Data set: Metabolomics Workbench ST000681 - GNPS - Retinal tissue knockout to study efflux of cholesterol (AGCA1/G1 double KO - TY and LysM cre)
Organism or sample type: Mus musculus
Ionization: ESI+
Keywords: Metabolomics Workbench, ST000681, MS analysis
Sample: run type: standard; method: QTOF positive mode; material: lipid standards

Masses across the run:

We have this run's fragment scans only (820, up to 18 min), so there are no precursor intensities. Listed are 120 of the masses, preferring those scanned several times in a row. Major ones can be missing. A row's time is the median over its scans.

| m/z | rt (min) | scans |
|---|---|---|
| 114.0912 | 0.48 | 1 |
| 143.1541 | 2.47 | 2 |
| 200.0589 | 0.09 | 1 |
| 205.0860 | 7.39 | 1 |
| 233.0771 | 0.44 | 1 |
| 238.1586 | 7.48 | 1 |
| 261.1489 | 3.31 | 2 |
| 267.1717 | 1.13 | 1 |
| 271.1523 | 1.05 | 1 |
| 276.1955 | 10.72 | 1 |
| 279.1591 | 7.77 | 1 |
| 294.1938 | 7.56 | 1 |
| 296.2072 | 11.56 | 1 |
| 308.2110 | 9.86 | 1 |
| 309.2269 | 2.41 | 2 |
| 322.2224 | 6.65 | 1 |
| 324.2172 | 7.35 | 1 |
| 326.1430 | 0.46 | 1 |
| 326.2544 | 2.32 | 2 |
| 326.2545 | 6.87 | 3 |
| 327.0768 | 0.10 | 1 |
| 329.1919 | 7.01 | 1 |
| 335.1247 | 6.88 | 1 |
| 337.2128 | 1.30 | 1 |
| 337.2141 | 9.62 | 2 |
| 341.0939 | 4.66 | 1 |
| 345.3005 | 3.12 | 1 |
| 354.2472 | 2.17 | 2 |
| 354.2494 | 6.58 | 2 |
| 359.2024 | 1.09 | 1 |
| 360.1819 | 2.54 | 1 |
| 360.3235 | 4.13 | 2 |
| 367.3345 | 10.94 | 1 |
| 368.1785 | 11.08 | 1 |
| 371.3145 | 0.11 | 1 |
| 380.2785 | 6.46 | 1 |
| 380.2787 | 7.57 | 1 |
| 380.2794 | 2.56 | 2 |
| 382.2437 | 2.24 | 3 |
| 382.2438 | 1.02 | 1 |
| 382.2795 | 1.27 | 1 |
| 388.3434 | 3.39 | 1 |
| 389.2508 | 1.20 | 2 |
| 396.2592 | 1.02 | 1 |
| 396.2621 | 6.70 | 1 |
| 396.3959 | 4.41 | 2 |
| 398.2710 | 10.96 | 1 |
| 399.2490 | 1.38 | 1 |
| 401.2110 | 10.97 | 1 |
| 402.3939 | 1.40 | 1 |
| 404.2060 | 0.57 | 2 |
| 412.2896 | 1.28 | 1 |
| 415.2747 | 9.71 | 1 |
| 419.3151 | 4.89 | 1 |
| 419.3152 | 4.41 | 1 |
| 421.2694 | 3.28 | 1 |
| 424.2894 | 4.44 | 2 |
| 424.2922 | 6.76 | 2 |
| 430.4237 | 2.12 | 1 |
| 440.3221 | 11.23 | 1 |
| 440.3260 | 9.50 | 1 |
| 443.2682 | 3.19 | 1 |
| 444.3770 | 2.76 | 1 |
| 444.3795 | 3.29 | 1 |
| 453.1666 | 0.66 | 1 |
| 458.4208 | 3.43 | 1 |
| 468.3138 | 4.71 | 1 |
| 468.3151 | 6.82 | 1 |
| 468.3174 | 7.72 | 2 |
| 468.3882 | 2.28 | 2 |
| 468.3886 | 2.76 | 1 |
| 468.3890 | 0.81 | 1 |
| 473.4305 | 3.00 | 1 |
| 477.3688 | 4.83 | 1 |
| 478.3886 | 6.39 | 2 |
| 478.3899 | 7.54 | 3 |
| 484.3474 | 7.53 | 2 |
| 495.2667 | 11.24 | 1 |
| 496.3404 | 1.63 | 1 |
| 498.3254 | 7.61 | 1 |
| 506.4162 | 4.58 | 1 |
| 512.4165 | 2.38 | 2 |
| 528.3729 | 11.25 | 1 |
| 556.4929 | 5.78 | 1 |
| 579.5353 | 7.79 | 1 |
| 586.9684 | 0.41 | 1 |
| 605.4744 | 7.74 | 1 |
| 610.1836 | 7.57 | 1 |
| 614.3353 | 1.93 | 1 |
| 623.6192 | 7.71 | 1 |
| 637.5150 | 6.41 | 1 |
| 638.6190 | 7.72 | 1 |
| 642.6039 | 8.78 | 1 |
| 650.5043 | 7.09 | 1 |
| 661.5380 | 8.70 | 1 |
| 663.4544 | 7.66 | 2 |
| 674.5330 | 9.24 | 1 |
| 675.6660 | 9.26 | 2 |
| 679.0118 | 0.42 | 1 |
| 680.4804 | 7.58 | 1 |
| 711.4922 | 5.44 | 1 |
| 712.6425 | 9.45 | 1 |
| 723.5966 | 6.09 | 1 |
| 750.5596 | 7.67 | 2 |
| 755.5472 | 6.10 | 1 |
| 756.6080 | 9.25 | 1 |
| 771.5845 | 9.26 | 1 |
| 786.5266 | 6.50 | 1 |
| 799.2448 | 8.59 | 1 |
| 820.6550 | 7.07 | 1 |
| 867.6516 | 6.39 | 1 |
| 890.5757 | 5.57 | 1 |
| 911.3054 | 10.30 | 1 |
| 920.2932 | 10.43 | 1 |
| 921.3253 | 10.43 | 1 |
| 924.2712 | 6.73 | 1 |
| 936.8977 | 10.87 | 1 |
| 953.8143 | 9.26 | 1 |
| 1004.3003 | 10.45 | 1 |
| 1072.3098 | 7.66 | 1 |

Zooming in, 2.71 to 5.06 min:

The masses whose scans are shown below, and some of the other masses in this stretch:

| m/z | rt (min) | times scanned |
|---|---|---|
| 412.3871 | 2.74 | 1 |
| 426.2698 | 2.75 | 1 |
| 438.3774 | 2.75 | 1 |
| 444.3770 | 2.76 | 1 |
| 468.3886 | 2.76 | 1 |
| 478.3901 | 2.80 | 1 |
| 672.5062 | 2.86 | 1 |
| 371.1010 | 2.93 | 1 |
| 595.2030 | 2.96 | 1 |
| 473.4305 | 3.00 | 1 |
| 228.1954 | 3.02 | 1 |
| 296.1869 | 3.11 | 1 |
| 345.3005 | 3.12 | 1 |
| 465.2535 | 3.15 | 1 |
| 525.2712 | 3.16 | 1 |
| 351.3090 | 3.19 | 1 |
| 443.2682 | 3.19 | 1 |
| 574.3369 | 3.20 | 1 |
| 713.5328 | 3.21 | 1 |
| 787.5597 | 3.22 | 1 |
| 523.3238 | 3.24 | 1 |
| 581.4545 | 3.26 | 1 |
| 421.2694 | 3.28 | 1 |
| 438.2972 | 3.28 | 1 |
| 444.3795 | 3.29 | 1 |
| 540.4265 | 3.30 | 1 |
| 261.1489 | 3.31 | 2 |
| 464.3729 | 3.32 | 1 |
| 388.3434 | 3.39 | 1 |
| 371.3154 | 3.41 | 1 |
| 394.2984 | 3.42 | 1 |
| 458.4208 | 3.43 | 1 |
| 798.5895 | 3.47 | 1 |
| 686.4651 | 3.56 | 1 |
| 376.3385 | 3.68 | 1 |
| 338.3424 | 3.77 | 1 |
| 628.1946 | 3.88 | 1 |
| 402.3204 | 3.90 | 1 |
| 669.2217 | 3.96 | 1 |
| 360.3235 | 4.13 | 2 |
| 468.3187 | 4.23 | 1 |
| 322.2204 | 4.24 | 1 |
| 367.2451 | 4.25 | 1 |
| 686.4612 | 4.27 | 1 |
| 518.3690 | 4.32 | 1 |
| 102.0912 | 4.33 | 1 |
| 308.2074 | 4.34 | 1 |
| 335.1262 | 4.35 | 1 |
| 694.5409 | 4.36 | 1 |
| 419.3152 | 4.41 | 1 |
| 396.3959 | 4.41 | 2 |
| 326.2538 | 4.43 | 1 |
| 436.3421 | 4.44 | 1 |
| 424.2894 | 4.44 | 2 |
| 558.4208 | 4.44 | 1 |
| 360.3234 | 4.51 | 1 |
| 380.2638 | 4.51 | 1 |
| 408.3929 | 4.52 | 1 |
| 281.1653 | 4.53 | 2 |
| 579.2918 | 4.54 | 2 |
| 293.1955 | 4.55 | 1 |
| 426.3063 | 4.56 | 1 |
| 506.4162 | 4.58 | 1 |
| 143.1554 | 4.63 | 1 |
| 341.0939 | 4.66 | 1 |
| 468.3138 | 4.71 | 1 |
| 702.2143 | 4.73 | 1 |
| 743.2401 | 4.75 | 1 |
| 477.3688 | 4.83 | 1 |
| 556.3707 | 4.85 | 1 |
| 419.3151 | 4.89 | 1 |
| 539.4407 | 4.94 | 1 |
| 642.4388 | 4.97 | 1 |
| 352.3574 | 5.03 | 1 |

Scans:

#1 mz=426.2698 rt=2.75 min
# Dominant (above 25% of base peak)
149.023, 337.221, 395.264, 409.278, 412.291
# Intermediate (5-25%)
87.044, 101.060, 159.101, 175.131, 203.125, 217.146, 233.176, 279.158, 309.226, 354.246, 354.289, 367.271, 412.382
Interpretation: Tentative composition C19H40NO9+. The call may need more than this one scan. Confidence 0.68.
Ranked candidates for C19H36O9 [M+NH4]+: O=C(O)CCCCCCCC(=O)OCCOCCOCCOCCOCCO (in silico): 0.13; not listed: 0.87

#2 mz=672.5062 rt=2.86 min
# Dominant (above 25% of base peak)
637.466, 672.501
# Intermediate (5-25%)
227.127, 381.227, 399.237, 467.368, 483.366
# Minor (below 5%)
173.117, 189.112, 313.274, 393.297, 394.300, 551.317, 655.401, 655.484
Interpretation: Peaks explained: 637.466 C37H65O8+, 483.366 C28H51O6+, 399.237 C21H35O7+, 227.127 C12H19O4+, 189.112 C9H17O4+. Tentative composition C37H70NO9+.

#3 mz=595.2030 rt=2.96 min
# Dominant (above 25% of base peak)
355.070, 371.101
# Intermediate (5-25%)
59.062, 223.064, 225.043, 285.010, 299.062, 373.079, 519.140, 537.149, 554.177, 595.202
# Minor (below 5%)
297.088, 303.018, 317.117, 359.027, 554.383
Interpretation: Likely siloxane background ion. Confidence 0.95.

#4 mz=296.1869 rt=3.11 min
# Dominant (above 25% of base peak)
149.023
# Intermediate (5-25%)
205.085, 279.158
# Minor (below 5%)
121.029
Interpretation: Assigned ions: 279.158 C16H23O4+, 149.023 C8H5O3+. [M+NH4]+ of C16H22O4; probably Dibutyl phthalate, CCCCOC(=O)c1ccccc1C(=O)OCCCC or a near isomer. Confidence 0.90.
Ranked candidates for C16H22O4 [M+NH4]+: Dibutyl phthalate, CCCCOC(=O)c1ccccc1C(=O)OCCCC: 0.45; Diisobutyl phthalate, CC(C)COC(=O)c1ccccc1C(=O)OCC(C)C: 0.03; not listed: 0.52

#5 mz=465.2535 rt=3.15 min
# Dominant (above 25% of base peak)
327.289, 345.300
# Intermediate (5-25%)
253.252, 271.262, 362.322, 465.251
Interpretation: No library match. Ranked ion formulas (unconfirmed): C22H43O6P2+ 0.41.

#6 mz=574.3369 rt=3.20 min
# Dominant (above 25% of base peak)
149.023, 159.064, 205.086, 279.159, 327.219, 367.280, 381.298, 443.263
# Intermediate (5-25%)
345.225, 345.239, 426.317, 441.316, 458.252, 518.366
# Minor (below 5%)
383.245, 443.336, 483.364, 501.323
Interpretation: Peaks explained: 381.298 C23H41O4+, 279.159 C16H23O4+, 205.086 C12H13O3+, 149.023 C8H5O3+. Tentative composition C32H48NO8+. Confidence 0.68.

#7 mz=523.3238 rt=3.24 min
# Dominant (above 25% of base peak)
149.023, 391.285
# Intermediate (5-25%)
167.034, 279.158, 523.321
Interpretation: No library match. Ranked ion formulas (unconfirmed): C27H48NaO8+ 0.44.

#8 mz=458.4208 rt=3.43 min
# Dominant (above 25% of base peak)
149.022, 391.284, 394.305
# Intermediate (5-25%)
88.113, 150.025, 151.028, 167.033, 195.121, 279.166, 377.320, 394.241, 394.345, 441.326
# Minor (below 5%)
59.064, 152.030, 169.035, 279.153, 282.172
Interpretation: Tentative composition C27H56NO4+. This scan alone may not settle the call. Some main peaks are unassigned, so the spectrum may be mixed.

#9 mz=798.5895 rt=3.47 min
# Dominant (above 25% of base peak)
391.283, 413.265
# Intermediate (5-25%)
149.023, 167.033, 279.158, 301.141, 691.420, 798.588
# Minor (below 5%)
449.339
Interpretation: Tentative composition C48H80NO8+. Another ion of the same compound would help confirm this. Confidence 0.67.

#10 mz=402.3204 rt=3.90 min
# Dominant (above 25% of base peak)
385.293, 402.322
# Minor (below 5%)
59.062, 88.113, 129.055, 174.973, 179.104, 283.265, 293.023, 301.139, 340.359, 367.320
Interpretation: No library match. Ranked ion formulas (unconfirmed): C22H44NO5+ 0.67. The first would be C22H40O5 as [M+NH4]+. Precursor loses NH3 to 385.293.

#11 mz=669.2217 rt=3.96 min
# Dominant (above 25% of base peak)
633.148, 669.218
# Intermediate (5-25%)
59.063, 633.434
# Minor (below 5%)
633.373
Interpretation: Likely siloxane background ion. This scan alone may not settle the call. Confidence 0.93.

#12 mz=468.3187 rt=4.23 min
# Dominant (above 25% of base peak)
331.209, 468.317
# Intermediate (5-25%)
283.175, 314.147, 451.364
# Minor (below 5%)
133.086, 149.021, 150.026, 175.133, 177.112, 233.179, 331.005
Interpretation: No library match. Formula: undetermined.

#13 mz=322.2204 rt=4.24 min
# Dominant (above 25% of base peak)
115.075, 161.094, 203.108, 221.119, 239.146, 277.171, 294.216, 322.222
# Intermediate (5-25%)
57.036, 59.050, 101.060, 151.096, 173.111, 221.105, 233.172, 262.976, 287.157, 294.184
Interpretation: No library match. Formula: undetermined. Small ions: 115.075 C6H11O2+, 101.060 C5H9O2+.

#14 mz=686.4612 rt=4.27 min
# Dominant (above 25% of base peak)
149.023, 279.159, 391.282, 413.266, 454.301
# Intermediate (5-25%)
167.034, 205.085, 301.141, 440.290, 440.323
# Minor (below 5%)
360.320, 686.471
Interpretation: Tentative composition C40H64NO8+. Another ion of the same compound would help confirm this. Confidence 0.52.

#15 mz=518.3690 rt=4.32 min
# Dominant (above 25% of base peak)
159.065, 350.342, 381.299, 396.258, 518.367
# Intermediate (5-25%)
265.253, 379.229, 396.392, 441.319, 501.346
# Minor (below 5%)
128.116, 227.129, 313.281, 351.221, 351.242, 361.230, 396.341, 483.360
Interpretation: Tentative composition C27H52NO8+. Confidence 0.61.

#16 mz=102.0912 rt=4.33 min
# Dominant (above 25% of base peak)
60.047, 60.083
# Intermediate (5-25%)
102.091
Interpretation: Tentative composition C5H12NO+. Some main peaks are unassigned, so the spectrum may be mixed.

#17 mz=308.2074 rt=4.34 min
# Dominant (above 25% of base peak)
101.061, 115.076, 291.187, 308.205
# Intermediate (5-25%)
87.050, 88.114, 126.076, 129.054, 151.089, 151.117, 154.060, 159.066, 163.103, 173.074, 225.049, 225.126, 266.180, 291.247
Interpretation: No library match. Formula: undetermined. Small ions: 154.060 C6H8N3O2+, 115.076 C6H11O2+.

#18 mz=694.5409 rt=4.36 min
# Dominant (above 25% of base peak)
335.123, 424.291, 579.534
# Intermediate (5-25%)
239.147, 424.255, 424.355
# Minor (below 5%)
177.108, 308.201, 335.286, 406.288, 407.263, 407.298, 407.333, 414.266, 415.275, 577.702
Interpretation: Tentative composition C37H77NO8P+. This scan alone may not settle the call.

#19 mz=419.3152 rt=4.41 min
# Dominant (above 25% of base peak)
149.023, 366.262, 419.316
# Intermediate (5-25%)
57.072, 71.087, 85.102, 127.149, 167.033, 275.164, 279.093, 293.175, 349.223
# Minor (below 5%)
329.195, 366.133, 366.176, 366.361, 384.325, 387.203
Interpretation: Tentatively Diisononyl phthalate, CC(C)CCCCCCOC(=O)c1ccccc1C(=O)OCCCCCCC(C)C or a related isomer (C26H42O4, [M+H]+). This scan alone may not settle the call. Confidence 0.60.
Ranked candidates for C26H42O4 [M+H]+: Diisononyl phthalate, CC(C)CCCCCCOC(=O)c1ccccc1C(=O)OCCCCCCC(C)C: 0.28; Bis(3,5,5-trimethylhexyl) phthalate, CC(CCOC(=O)c1ccccc1C(=O)OCCC(C)CC(C)(C)C)CC(C)(C)C: 0.11; Dinonyl phthalate, CCCCCCCCCOC(=O)c1ccccc1C(=O)OCCCCCCCCC: 0.05; bis(3,5,5-trimethylhexyl) benzene-1,4-dicarboxylate, CC(CCOC(=O)c1ccc(C(=O)OCCC(C)CC(C)(C)C)cc1)CC(C)(C)C: 0.04; bis(2,4-dimethylheptyl) benzene-1,2-dicarboxylate, CCCC(C)CC(C)COC(=O)c1ccccc1C(=O)OCC(C)CC(C)CCC: 0.03; not listed: 0.49

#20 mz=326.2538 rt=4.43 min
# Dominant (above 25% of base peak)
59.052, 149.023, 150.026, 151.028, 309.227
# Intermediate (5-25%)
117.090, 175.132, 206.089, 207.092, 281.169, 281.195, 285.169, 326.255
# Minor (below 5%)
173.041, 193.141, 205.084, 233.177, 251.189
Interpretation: Tentative composition C15H36NO6+. This scan alone may not settle the call. Some main peaks are unassigned, so the spectrum may be mixed.

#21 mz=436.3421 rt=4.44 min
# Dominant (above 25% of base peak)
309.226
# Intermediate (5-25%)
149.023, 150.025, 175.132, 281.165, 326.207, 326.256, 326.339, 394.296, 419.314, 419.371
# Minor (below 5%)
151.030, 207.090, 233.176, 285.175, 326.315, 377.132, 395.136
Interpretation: Comes out with scan 19, and together they fit one molecule, C26H42O4, as [M+H]+ there and [M+NH4]+ here. The ion is then C26H46NO4+.

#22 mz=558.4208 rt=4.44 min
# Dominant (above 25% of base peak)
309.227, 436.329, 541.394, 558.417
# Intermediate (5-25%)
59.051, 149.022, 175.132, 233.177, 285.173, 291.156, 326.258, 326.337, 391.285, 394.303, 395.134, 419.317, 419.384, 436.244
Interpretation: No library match. Formula: undetermined. Precursor loses NH3 to 541.394.

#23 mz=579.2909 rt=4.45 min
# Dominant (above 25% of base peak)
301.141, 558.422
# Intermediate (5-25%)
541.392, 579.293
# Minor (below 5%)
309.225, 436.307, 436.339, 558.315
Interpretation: Tentative composition C32H44NaO8+. This scan alone may not settle the call. Confidence 0.85.

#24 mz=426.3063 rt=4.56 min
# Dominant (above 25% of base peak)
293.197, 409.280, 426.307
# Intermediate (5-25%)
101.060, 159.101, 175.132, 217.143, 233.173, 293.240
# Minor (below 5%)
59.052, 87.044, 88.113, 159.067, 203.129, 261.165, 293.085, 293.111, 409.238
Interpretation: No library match. Ranked ion formulas (unconfirmed): C20H44NO8+ 0.82. The first would be C20H40O8 as [M+NH4]+. Under C20H44NO8+: assigned ions: 409.280 C20H41O8+, 101.060 C5H9O2+. Precursor loses NH3 to 409.280.

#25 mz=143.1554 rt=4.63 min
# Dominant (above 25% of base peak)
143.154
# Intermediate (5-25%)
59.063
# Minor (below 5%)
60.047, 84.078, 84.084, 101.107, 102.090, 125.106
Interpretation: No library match. Formula: undetermined. Small ions: 101.107 C5H13N2+.

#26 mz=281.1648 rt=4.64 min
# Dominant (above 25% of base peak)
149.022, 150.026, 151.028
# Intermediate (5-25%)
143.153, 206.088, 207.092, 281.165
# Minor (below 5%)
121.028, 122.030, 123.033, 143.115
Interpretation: Tentative composition C16H23O4+. What was isolated is the M+2 isotope of that ion.

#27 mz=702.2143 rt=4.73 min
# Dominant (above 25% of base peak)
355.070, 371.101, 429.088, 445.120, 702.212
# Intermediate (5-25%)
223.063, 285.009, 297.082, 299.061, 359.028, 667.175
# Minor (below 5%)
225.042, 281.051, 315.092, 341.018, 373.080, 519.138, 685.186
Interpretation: Likely siloxane background ion. Confidence 0.95.

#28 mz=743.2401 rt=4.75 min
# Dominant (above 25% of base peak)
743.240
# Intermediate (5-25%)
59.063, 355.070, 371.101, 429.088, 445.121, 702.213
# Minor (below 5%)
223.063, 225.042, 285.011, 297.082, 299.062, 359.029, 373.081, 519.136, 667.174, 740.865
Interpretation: Likely siloxane background ion. Confidence 0.95.

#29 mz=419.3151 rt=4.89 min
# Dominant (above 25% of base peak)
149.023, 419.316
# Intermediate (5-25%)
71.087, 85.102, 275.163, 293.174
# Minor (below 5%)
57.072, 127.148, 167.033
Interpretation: Assigned product ions: 293.174 C17H25O4+, 275.163 C17H23O3+, 149.023 C8H5O3+. [M+H]+ of C26H42O4; probably Diisononyl phthalate, CC(C)CCCCCCOC(=O)c1ccccc1C(=O)OCCCCCCC(C)C or a near isomer. Confidence 0.76. Class: Benzene and substituted derivatives.

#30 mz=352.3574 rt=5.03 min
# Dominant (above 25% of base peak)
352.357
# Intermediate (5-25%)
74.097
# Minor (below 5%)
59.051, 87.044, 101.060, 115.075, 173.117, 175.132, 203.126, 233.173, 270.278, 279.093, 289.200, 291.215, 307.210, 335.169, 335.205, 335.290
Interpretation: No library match. Formula: undetermined. Small ions: 101.060 C5H9O2+, 87.044 C4H7O2+.

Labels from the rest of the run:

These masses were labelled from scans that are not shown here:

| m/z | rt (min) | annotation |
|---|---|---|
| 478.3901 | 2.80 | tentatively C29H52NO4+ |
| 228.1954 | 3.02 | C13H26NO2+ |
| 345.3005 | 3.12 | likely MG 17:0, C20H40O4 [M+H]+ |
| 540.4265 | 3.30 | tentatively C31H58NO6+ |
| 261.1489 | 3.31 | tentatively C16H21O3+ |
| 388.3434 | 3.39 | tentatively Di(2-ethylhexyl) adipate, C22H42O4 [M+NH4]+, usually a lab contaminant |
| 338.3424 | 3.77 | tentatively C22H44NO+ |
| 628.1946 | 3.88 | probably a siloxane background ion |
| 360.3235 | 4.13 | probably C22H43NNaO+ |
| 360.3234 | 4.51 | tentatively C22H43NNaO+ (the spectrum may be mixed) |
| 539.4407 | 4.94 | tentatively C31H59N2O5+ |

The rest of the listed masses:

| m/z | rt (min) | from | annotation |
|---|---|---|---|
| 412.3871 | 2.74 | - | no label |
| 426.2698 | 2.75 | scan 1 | tentatively C19H40NO9+ |
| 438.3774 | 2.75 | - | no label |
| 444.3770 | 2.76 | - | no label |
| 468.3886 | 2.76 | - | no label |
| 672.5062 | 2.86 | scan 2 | tentatively C37H70NO9+ |
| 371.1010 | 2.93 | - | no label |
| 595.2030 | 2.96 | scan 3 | probably a siloxane background ion |
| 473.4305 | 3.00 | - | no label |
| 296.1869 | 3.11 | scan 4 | likely Dibutyl phthalate or an isomer, C16H22O4 [M+NH4]+, usually a lab contaminant |
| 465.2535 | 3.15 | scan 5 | no label |
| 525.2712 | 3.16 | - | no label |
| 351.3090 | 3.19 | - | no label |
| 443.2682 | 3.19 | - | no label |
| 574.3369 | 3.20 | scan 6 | tentatively C32H48NO8+ |
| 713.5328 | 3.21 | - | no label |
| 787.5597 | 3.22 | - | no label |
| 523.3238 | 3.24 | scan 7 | no label |
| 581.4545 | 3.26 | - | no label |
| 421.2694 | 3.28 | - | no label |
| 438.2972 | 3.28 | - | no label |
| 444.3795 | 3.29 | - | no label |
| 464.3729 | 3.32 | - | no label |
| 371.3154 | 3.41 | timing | probably [M+H]+ of the molecule that gives 388.3434 (tentatively Di(2-ethylhexyl) adipate), usually a lab contaminant |
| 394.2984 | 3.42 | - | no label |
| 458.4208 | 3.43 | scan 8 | tentatively C27H56NO4+ (the spectrum may be mixed) |
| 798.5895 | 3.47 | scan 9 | tentatively C48H80NO8+ |
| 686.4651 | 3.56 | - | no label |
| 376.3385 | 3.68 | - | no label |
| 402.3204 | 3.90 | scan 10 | no label |
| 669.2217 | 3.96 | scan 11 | probably a siloxane background ion |
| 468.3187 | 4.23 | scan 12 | no label |
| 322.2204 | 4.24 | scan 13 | no label |
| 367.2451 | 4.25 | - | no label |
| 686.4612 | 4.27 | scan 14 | tentatively C40H64NO8+ |
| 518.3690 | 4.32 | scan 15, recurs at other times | tentatively C27H52NO8+ (perhaps background, or a peak's tail) |
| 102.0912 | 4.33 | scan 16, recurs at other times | tentatively C5H12NO+ (the spectrum may be mixed) (perhaps background, or a peak's tail) |
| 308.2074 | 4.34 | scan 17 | no label |
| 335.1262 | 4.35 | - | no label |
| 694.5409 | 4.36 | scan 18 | tentatively C37H77NO8P+ |
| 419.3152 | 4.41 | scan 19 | tentatively Diisononyl phthalate or an isomer, C26H42O4 [M+H]+, usually a lab contaminant |
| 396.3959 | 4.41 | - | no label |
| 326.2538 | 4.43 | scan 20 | tentatively C15H36NO6+ (the spectrum may be mixed) |
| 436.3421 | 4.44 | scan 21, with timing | probably [M+NH4]+ of the molecule that gives 419.3152 (tentatively Diisononyl phthalate or an isomer), usually a lab contaminant |
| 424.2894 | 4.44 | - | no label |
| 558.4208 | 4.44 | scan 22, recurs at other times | no label (perhaps background, or a peak's tail) |
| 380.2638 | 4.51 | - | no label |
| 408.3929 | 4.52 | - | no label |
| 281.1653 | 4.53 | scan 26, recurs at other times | perhaps an isotope peak of C16H23O4+ (perhaps background, or a peak's tail) |
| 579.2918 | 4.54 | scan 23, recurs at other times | tentatively C32H44NaO8+ (perhaps background, or a peak's tail) |
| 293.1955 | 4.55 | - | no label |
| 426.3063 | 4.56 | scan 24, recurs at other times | no label (perhaps background, or a peak's tail) |
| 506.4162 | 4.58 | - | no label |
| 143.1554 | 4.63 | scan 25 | no label |
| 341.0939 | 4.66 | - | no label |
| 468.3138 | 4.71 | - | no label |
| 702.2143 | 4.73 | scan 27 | probably a siloxane background ion |
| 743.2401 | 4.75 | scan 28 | probably a siloxane background ion |
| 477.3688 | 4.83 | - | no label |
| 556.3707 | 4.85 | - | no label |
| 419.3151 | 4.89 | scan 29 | likely Diisononyl phthalate or an isomer, C26H42O4 [M+H]+, usually a lab contaminant |
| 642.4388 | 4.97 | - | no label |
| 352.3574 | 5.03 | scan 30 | no label |

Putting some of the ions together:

- At 3.39 min, 2 masses probably come from one molecule, tentatively Di(2-ethylhexyl) adipate (C22H42O4), usually a lab contaminant: 388.3434 [M+NH4]+ and 371.3154 [M+H]+.
- At 4.41 min, 2 masses probably come from one molecule, tentatively Diisononyl phthalate or an isomer (C26H42O4), usually a lab contaminant: 419.3152 [M+H]+ and 436.3421 [M+NH4]+.